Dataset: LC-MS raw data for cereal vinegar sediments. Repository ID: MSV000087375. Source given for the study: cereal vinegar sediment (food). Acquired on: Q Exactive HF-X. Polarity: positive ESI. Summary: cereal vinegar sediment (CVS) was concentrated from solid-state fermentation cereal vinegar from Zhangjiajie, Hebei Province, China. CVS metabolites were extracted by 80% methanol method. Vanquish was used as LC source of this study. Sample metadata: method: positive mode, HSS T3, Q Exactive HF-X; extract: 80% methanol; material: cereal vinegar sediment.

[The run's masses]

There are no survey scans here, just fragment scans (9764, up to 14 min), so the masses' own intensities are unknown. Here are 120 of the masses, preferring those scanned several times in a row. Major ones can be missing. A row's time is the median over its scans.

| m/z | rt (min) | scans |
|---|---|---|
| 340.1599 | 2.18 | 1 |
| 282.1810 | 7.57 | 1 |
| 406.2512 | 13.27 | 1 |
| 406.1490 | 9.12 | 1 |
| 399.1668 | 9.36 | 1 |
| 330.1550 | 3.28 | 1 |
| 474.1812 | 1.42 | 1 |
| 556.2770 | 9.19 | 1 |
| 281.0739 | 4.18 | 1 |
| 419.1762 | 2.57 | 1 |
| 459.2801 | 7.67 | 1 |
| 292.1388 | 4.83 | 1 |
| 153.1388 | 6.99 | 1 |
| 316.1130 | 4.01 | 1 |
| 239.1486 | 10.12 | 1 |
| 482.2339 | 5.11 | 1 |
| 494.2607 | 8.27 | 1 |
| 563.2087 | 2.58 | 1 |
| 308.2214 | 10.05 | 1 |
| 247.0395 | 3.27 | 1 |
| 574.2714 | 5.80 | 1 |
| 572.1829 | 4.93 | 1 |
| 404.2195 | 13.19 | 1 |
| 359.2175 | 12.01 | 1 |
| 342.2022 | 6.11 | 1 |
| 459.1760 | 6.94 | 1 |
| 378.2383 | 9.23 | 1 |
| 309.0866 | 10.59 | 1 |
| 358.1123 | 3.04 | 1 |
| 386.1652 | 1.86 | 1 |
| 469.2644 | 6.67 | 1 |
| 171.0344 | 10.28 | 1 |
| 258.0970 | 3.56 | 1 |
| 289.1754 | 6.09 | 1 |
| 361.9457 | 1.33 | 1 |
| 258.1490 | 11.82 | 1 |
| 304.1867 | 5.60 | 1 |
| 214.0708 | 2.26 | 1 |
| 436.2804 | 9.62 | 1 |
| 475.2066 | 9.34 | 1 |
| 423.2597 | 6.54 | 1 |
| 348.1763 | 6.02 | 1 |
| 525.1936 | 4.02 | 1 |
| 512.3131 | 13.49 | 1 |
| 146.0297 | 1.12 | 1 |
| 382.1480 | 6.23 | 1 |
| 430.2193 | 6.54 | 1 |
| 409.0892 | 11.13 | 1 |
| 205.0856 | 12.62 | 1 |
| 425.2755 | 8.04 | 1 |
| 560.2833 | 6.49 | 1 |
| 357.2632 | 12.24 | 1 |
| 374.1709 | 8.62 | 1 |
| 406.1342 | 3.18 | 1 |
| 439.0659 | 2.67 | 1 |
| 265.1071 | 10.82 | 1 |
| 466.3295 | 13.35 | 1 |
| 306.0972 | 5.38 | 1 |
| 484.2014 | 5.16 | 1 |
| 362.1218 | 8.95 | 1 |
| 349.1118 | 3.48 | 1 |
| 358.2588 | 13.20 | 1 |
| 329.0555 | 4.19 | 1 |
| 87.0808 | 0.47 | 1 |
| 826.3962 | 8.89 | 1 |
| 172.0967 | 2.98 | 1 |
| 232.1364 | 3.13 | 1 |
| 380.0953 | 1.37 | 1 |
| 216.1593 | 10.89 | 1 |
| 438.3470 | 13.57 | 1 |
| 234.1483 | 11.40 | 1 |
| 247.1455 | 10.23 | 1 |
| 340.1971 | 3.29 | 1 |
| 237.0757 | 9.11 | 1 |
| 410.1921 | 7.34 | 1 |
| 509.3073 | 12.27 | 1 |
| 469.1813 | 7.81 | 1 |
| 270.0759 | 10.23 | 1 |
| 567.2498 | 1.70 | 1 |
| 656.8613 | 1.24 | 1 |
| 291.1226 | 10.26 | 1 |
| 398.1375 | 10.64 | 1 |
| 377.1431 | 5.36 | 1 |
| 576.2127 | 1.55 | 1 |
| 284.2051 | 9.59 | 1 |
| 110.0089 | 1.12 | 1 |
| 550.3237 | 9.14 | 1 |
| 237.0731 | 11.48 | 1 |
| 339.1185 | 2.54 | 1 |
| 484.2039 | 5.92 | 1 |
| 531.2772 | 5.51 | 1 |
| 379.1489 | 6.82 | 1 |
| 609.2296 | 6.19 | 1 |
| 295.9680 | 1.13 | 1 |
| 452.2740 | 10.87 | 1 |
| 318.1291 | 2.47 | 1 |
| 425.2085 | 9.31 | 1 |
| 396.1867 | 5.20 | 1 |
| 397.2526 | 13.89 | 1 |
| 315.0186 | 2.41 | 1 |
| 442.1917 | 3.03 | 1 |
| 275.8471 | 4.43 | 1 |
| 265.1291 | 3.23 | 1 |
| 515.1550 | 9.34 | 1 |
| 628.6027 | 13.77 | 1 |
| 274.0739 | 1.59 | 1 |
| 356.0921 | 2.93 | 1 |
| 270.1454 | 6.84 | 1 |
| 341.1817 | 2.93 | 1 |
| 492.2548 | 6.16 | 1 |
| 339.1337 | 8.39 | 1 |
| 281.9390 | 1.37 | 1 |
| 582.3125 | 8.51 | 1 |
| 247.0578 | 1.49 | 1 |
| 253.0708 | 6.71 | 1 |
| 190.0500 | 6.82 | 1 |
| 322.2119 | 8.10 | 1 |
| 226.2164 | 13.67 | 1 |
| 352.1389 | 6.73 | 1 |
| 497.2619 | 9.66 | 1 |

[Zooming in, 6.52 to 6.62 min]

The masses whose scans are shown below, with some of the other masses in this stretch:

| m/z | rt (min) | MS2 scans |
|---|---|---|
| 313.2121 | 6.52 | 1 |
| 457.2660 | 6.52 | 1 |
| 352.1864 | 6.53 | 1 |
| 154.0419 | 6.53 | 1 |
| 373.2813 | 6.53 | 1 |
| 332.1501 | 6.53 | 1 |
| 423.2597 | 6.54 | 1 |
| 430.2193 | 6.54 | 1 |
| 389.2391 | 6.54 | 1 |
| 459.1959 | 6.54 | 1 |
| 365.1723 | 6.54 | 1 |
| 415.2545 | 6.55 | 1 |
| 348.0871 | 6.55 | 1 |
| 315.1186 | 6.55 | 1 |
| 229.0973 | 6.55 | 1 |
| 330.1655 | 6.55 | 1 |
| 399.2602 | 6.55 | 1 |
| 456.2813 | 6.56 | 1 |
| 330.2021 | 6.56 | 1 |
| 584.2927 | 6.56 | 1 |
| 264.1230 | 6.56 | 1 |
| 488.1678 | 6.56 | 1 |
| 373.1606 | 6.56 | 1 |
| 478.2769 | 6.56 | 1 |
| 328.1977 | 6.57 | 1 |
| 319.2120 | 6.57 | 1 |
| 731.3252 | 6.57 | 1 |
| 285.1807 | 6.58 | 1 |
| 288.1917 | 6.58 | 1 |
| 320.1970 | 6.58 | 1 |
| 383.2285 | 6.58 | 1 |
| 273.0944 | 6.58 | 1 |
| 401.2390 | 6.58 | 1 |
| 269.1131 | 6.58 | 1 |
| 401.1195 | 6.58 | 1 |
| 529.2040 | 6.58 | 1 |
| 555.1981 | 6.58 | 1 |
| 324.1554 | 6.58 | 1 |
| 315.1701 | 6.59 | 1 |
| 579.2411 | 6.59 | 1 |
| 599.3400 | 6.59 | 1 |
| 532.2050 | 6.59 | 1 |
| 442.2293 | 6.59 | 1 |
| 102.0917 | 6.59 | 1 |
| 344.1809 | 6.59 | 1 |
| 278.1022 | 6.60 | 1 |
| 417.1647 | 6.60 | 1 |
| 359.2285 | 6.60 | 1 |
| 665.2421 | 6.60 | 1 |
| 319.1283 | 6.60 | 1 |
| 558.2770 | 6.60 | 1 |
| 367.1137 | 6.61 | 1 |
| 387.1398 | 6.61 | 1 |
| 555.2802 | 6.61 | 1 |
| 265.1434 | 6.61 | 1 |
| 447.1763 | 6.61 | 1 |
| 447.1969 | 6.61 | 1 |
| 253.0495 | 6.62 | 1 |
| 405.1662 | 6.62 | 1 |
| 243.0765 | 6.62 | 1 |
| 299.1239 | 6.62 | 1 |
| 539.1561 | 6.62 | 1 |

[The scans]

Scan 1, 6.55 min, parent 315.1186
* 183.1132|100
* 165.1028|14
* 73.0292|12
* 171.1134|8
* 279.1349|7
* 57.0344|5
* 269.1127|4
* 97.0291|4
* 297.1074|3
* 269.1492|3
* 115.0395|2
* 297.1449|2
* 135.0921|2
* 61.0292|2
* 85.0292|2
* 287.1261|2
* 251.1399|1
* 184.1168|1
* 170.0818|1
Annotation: Likely formula C13H18N2O7 ([M+H]+, ion C13H19N2O7+).
Candidates for C13H18N2O7 [M+H]+, with the chance of each:
- 2-(4-ethoxy-2-nitroanilino)oxane-3,4,5-triol, CCOc1ccc(NC2OCC(O)C(O)C2O)c([N+](=O)[O-])c1, p=0.28
- none of these, p=0.72

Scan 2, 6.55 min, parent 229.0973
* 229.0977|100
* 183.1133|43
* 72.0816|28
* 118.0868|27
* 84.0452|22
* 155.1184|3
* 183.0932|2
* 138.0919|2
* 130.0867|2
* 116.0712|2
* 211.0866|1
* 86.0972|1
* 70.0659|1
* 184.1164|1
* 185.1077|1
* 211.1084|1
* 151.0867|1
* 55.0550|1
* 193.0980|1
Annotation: Ion formula probably C13H13N2O2+. This ion alone may not settle the call.

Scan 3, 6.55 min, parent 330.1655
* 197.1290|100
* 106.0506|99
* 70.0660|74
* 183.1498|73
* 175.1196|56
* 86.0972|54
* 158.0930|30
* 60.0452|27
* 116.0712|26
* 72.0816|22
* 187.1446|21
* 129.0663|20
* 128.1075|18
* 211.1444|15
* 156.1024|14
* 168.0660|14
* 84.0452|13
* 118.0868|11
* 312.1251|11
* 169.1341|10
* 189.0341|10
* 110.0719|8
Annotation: The ion is C14H24N3O6+. A better scan would help confirm this.

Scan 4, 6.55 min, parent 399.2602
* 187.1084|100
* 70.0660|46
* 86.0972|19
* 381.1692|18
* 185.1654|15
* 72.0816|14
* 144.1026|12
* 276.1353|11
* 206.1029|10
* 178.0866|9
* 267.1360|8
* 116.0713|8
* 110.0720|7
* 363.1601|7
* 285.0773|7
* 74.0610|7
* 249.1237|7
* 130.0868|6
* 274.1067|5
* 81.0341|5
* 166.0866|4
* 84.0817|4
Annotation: Likely formula C19H34N4O5 ([M+H]+, ion C19H35N4O5+). Likely class: Polypeptides.

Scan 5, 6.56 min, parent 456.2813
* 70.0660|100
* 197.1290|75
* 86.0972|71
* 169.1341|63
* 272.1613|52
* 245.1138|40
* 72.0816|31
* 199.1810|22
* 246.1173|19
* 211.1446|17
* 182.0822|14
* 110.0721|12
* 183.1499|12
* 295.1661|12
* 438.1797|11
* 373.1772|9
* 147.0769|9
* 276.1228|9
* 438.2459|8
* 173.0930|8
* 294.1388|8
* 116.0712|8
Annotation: Ion formula probably C21H38N5O6+.

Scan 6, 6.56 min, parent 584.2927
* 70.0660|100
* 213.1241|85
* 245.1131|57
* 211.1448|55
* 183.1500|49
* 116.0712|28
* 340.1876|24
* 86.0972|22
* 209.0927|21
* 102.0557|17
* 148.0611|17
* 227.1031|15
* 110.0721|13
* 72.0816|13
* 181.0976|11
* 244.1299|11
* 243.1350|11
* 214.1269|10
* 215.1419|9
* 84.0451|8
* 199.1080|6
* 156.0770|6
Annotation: Fragments with one fitting formula: 148.0611 C5H10NO4+, 116.0712 C5H10NO2+, 102.0557 C4H8NO2+, 86.0972 C5H12N+, 70.0660 C4H8N+. Commonly read as 86.0972 (leucine or isoleucine immonium), 70.0660 (proline immonium), though other structures fit. Formula candidates: C26H42N5O10+, score 0.29. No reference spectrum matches.

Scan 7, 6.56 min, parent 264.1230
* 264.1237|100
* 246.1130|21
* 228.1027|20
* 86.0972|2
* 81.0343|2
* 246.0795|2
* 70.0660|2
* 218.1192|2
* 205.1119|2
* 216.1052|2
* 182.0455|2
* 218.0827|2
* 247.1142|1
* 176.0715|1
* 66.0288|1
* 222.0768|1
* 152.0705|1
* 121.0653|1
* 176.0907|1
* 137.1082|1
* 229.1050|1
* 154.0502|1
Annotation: The ion is C14H18NO4+.

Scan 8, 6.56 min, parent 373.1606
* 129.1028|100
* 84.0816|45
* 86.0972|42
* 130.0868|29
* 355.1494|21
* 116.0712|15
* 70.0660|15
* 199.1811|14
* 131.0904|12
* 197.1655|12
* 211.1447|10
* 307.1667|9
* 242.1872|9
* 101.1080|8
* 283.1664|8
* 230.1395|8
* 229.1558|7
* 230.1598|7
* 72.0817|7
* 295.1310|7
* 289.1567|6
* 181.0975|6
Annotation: Ion formula probably C16H25N2O8+.

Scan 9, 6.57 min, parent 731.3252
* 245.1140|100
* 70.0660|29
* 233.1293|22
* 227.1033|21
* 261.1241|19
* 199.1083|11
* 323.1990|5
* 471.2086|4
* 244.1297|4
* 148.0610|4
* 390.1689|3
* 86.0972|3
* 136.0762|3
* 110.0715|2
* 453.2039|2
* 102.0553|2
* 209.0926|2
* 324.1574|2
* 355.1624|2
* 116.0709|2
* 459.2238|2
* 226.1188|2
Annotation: Likely formula C34H46N6O12 ([M+H]+, ion C34H47N6O12+).

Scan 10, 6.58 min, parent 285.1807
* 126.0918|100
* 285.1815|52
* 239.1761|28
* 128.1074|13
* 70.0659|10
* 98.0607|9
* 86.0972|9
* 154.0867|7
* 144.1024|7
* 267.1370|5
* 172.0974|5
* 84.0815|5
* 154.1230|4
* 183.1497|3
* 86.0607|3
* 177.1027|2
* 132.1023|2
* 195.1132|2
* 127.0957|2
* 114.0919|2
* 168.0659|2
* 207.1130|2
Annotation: Likely formula C14H24N2O4 ([M+H]+, ion C14H25N2O4+). Likely class: Carboxylic acids and derivatives.

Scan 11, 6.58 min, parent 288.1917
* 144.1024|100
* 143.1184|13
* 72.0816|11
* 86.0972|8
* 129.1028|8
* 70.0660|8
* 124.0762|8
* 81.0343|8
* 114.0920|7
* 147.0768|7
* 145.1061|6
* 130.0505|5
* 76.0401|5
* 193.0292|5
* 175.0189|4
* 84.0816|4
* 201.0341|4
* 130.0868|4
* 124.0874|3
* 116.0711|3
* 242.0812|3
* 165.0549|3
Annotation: Likely formula C13H25N3O4 ([M+H]+, ion C13H26N3O4+). Likely class: Carboxylic acids and derivatives.

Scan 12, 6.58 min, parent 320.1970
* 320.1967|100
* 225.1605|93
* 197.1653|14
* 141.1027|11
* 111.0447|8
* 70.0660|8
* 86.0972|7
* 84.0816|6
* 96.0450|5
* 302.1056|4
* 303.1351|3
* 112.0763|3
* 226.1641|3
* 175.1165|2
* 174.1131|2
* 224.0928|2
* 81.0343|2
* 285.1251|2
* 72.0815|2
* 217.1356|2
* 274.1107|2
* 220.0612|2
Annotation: Fragments with one fitting formula: 141.1027 C7H13N2O+, 111.0447 C6H7O2+, 86.0972 C5H12N+, 84.0816 C5H10N+, 70.0660 C4H8N+. Formula candidates: C17H26N3O3+, score 0.55. If right, neutral C17H25N3O3, [M+H]+. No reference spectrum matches.

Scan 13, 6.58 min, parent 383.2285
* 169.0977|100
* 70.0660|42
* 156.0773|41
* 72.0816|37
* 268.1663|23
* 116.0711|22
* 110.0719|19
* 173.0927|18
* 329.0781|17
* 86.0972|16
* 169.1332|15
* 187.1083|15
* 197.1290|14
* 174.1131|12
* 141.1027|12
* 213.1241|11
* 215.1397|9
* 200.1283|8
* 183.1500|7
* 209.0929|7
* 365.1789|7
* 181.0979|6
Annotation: Likely formula C18H30N4O5 ([M+H]+, ion C18H31N4O5+).

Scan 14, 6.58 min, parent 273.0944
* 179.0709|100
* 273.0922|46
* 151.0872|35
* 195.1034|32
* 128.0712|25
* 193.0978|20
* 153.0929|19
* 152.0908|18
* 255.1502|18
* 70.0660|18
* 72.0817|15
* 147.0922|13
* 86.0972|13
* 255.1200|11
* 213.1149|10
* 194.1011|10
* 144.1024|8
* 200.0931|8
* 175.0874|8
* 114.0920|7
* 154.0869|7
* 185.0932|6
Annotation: Fragments with one fitting formula: 147.0922 C9H11N2+, 72.0817 C4H10N+, 70.0660 C4H8N+. Commonly read as 70.0660 (proline immonium), though other structures fit. No formula scored well. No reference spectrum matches.

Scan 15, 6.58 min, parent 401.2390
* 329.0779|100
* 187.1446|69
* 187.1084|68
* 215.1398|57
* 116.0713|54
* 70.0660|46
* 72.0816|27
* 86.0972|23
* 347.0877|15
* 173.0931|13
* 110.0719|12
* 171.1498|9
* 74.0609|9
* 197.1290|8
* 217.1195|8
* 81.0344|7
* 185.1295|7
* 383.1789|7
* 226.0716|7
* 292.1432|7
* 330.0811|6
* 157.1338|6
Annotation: Likely formula C18H32N4O6 ([M+H]+, ion C18H33N4O6+).

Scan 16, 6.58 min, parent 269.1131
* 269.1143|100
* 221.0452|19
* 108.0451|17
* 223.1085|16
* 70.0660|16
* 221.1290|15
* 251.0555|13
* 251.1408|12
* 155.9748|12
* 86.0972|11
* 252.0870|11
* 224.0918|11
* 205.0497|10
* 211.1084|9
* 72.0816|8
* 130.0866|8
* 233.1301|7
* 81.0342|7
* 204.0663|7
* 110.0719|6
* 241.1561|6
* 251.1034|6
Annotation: Precursor loses NH3 to 252.0870, H2O to 251.1034, CH3NO to 224.0918, CH2O2 to 223.1085. Ion formula probably C12H17N2O5+.

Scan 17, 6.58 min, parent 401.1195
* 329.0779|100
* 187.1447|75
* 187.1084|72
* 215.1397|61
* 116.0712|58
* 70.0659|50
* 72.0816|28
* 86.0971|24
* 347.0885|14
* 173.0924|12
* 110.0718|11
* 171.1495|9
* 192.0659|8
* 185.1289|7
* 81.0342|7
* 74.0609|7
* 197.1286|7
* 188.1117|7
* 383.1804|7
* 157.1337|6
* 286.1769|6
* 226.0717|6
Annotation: Fragments with one fitting formula: 173.0924 C7H13N2O3+, 116.0712 C5H10NO2+, 86.0971 C5H12N+, 72.0816 C4H10N+, 70.0659 C4H8N+. Commonly read as 86.0971 (leucine or isoleucine immonium), 70.0659 (proline immonium), though other structures fit. Formula candidates: C16H21N2O10+, score 0.37. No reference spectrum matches.

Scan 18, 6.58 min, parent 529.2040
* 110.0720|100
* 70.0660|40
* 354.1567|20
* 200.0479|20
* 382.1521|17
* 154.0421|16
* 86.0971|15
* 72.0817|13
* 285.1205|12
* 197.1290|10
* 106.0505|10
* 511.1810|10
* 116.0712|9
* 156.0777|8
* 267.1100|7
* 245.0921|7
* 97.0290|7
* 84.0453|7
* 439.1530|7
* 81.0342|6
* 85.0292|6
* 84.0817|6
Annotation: Fragments with one fitting formula: 110.0720 C5H8N3+, 106.0505 C3H8NO3+, 86.0971 C5H12N+, 72.0817 C4H10N+, 70.0660 C4H8N+. Commonly read as 110.0720 (histidine immonium), 70.0660 (proline immonium), though other structures fit. No formula scored well. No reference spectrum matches.

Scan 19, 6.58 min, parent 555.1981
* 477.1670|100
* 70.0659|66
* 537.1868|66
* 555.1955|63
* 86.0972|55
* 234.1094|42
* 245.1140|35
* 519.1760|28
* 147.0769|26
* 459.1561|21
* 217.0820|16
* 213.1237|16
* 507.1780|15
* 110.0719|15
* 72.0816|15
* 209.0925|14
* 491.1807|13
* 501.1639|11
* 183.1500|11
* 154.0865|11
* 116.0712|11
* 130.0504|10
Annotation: Fragments with one fitting formula: 147.0769 C5H11N2O3+, 110.0719 C5H8N3+, 86.0972 C5H12N+, 72.0816 C4H10N+, 70.0659 C4H8N+. Commonly read as 86.0972 (leucine or isoleucine immonium), 70.0659 (proline immonium), though other structures fit. No formula scored well. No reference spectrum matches.

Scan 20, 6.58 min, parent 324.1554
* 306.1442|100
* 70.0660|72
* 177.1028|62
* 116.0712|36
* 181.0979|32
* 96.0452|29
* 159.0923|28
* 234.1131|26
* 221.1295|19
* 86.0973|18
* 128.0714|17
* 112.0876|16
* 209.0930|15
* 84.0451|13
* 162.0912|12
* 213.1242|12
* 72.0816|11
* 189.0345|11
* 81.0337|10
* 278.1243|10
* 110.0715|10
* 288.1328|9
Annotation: Fragments with one fitting formula: 159.0923 C10H11N2+, 116.0712 C5H10NO2+, 96.0452 C5H6NO+, 86.0973 C5H12N+, 70.0660 C4H8N+. Commonly read as 159.0923 (tryptophan immonium), 86.0973 (leucine or isoleucine immonium), 70.0660 (proline immonium), though other structures fit. No formula scored well. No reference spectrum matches.

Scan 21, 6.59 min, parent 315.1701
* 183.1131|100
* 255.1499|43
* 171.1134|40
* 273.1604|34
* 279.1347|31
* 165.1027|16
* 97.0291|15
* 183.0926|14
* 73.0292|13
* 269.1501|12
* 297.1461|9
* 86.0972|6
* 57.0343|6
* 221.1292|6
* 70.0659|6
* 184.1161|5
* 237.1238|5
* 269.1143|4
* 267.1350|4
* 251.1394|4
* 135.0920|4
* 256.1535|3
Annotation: Precursor loses C2H2O to 273.1604, C2H4O2 to 255.1499. Fragments with one fitting formula: 171.1134 C8H15N2O2+, 165.1027 C9H13N2O+, 97.0291 C5H5O2+, 86.0972 C5H12N+, 73.0292 C3H5O2+. Formula candidates: C18H23N2O3+, score 0.62. If right, neutral C18H22N2O3, [M+H]+. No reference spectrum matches.

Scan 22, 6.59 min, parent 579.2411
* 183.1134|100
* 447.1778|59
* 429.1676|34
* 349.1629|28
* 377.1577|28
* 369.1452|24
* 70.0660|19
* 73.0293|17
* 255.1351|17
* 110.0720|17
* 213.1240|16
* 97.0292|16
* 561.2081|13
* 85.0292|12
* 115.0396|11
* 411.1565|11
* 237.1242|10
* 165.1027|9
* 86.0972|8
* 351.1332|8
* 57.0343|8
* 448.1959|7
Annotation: Fragments with one fitting formula: 110.0720 C5H8N3+, 97.0292 C5H5O2+, 85.0292 C4H5O2+, 73.0293 C3H5O2+, 70.0660 C4H8N+. Commonly read as 110.0720 (histidine immonium), 70.0660 (proline immonium), though other structures fit. No formula scored well. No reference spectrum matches.

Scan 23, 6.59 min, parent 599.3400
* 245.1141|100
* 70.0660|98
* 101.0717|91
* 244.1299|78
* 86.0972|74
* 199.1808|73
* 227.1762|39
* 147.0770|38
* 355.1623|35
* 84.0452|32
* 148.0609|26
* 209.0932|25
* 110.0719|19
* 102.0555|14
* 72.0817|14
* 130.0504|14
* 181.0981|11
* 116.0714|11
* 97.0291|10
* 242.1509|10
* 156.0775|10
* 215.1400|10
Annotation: Likely formula C27H46N6O9 ([M+H]+, ion C27H47N6O9+).

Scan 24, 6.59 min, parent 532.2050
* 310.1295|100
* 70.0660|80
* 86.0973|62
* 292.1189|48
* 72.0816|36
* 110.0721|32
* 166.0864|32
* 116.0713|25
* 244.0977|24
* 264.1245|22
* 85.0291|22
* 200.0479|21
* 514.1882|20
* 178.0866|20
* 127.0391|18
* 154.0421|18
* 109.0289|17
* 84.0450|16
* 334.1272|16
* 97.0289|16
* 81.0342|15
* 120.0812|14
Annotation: Fragments with one fitting formula: 116.0713 C5H10NO2+, 110.0721 C5H8N3+, 86.0973 C5H12N+, 72.0816 C4H10N+, 70.0660 C4H8N+. Commonly read as 110.0721 (histidine immonium), 86.0973 (leucine or isoleucine immonium), 70.0660 (proline immonium), though other structures fit. No formula scored well. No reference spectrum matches.

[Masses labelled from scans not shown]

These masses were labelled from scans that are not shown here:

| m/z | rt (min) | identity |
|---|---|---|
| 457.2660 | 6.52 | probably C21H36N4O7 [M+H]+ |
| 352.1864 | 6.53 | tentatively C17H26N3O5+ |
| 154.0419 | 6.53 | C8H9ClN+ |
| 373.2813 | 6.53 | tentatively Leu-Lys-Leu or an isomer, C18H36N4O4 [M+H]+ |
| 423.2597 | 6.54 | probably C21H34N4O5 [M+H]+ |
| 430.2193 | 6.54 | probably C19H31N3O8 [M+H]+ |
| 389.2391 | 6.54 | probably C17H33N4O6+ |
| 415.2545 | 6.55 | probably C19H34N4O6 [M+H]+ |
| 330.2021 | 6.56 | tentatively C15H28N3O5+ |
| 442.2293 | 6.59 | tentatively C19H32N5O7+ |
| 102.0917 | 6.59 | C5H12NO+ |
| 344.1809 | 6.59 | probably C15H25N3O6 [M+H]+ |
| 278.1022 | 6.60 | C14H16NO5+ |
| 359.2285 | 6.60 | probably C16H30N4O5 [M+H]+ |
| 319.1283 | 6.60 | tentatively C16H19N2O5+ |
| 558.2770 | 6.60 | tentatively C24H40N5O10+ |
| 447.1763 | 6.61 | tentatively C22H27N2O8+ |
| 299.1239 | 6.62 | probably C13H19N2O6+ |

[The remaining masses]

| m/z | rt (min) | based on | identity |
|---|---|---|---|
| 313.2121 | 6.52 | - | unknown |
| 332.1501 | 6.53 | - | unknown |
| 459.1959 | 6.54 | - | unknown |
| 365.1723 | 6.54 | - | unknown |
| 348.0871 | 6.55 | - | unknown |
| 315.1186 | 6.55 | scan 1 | probably C13H18N2O7 [M+H]+ |
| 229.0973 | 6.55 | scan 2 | tentatively C13H13N2O2+ |
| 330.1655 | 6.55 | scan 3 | probably C14H24N3O6+ |
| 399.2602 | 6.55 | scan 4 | probably C19H34N4O5 [M+H]+ |
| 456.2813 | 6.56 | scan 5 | tentatively C21H38N5O6+ |
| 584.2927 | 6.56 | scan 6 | unknown |
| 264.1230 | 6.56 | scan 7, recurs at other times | C14H18NO4+ (perhaps background, or a peak's tail) |
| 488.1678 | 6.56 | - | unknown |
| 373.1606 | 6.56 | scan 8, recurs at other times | tentatively C16H25N2O8+ (perhaps background, or a peak's tail) |
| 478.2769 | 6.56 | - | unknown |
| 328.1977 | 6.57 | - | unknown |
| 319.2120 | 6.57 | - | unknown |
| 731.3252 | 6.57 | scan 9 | probably C34H46N6O12 [M+H]+ |
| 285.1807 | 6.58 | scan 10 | probably C14H24N2O4 [M+H]+ |
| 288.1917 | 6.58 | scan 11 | probably C13H25N3O4 [M+H]+ |
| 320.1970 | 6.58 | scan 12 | unknown |
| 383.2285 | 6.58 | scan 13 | probably C18H30N4O5 [M+H]+ |
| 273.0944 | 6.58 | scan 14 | unknown |
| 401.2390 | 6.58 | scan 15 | probably C18H32N4O6 [M+H]+ |
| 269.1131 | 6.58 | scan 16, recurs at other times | tentatively C12H17N2O5+ (perhaps background, or a peak's tail) |
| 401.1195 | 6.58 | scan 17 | unknown |
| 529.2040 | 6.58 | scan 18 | unknown |
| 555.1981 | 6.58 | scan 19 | unknown |
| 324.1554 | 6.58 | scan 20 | unknown |
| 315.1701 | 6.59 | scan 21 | unknown |
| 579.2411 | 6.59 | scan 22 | unknown |
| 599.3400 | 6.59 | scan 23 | probably C27H46N6O9 [M+H]+ |
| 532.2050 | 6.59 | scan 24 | unknown |
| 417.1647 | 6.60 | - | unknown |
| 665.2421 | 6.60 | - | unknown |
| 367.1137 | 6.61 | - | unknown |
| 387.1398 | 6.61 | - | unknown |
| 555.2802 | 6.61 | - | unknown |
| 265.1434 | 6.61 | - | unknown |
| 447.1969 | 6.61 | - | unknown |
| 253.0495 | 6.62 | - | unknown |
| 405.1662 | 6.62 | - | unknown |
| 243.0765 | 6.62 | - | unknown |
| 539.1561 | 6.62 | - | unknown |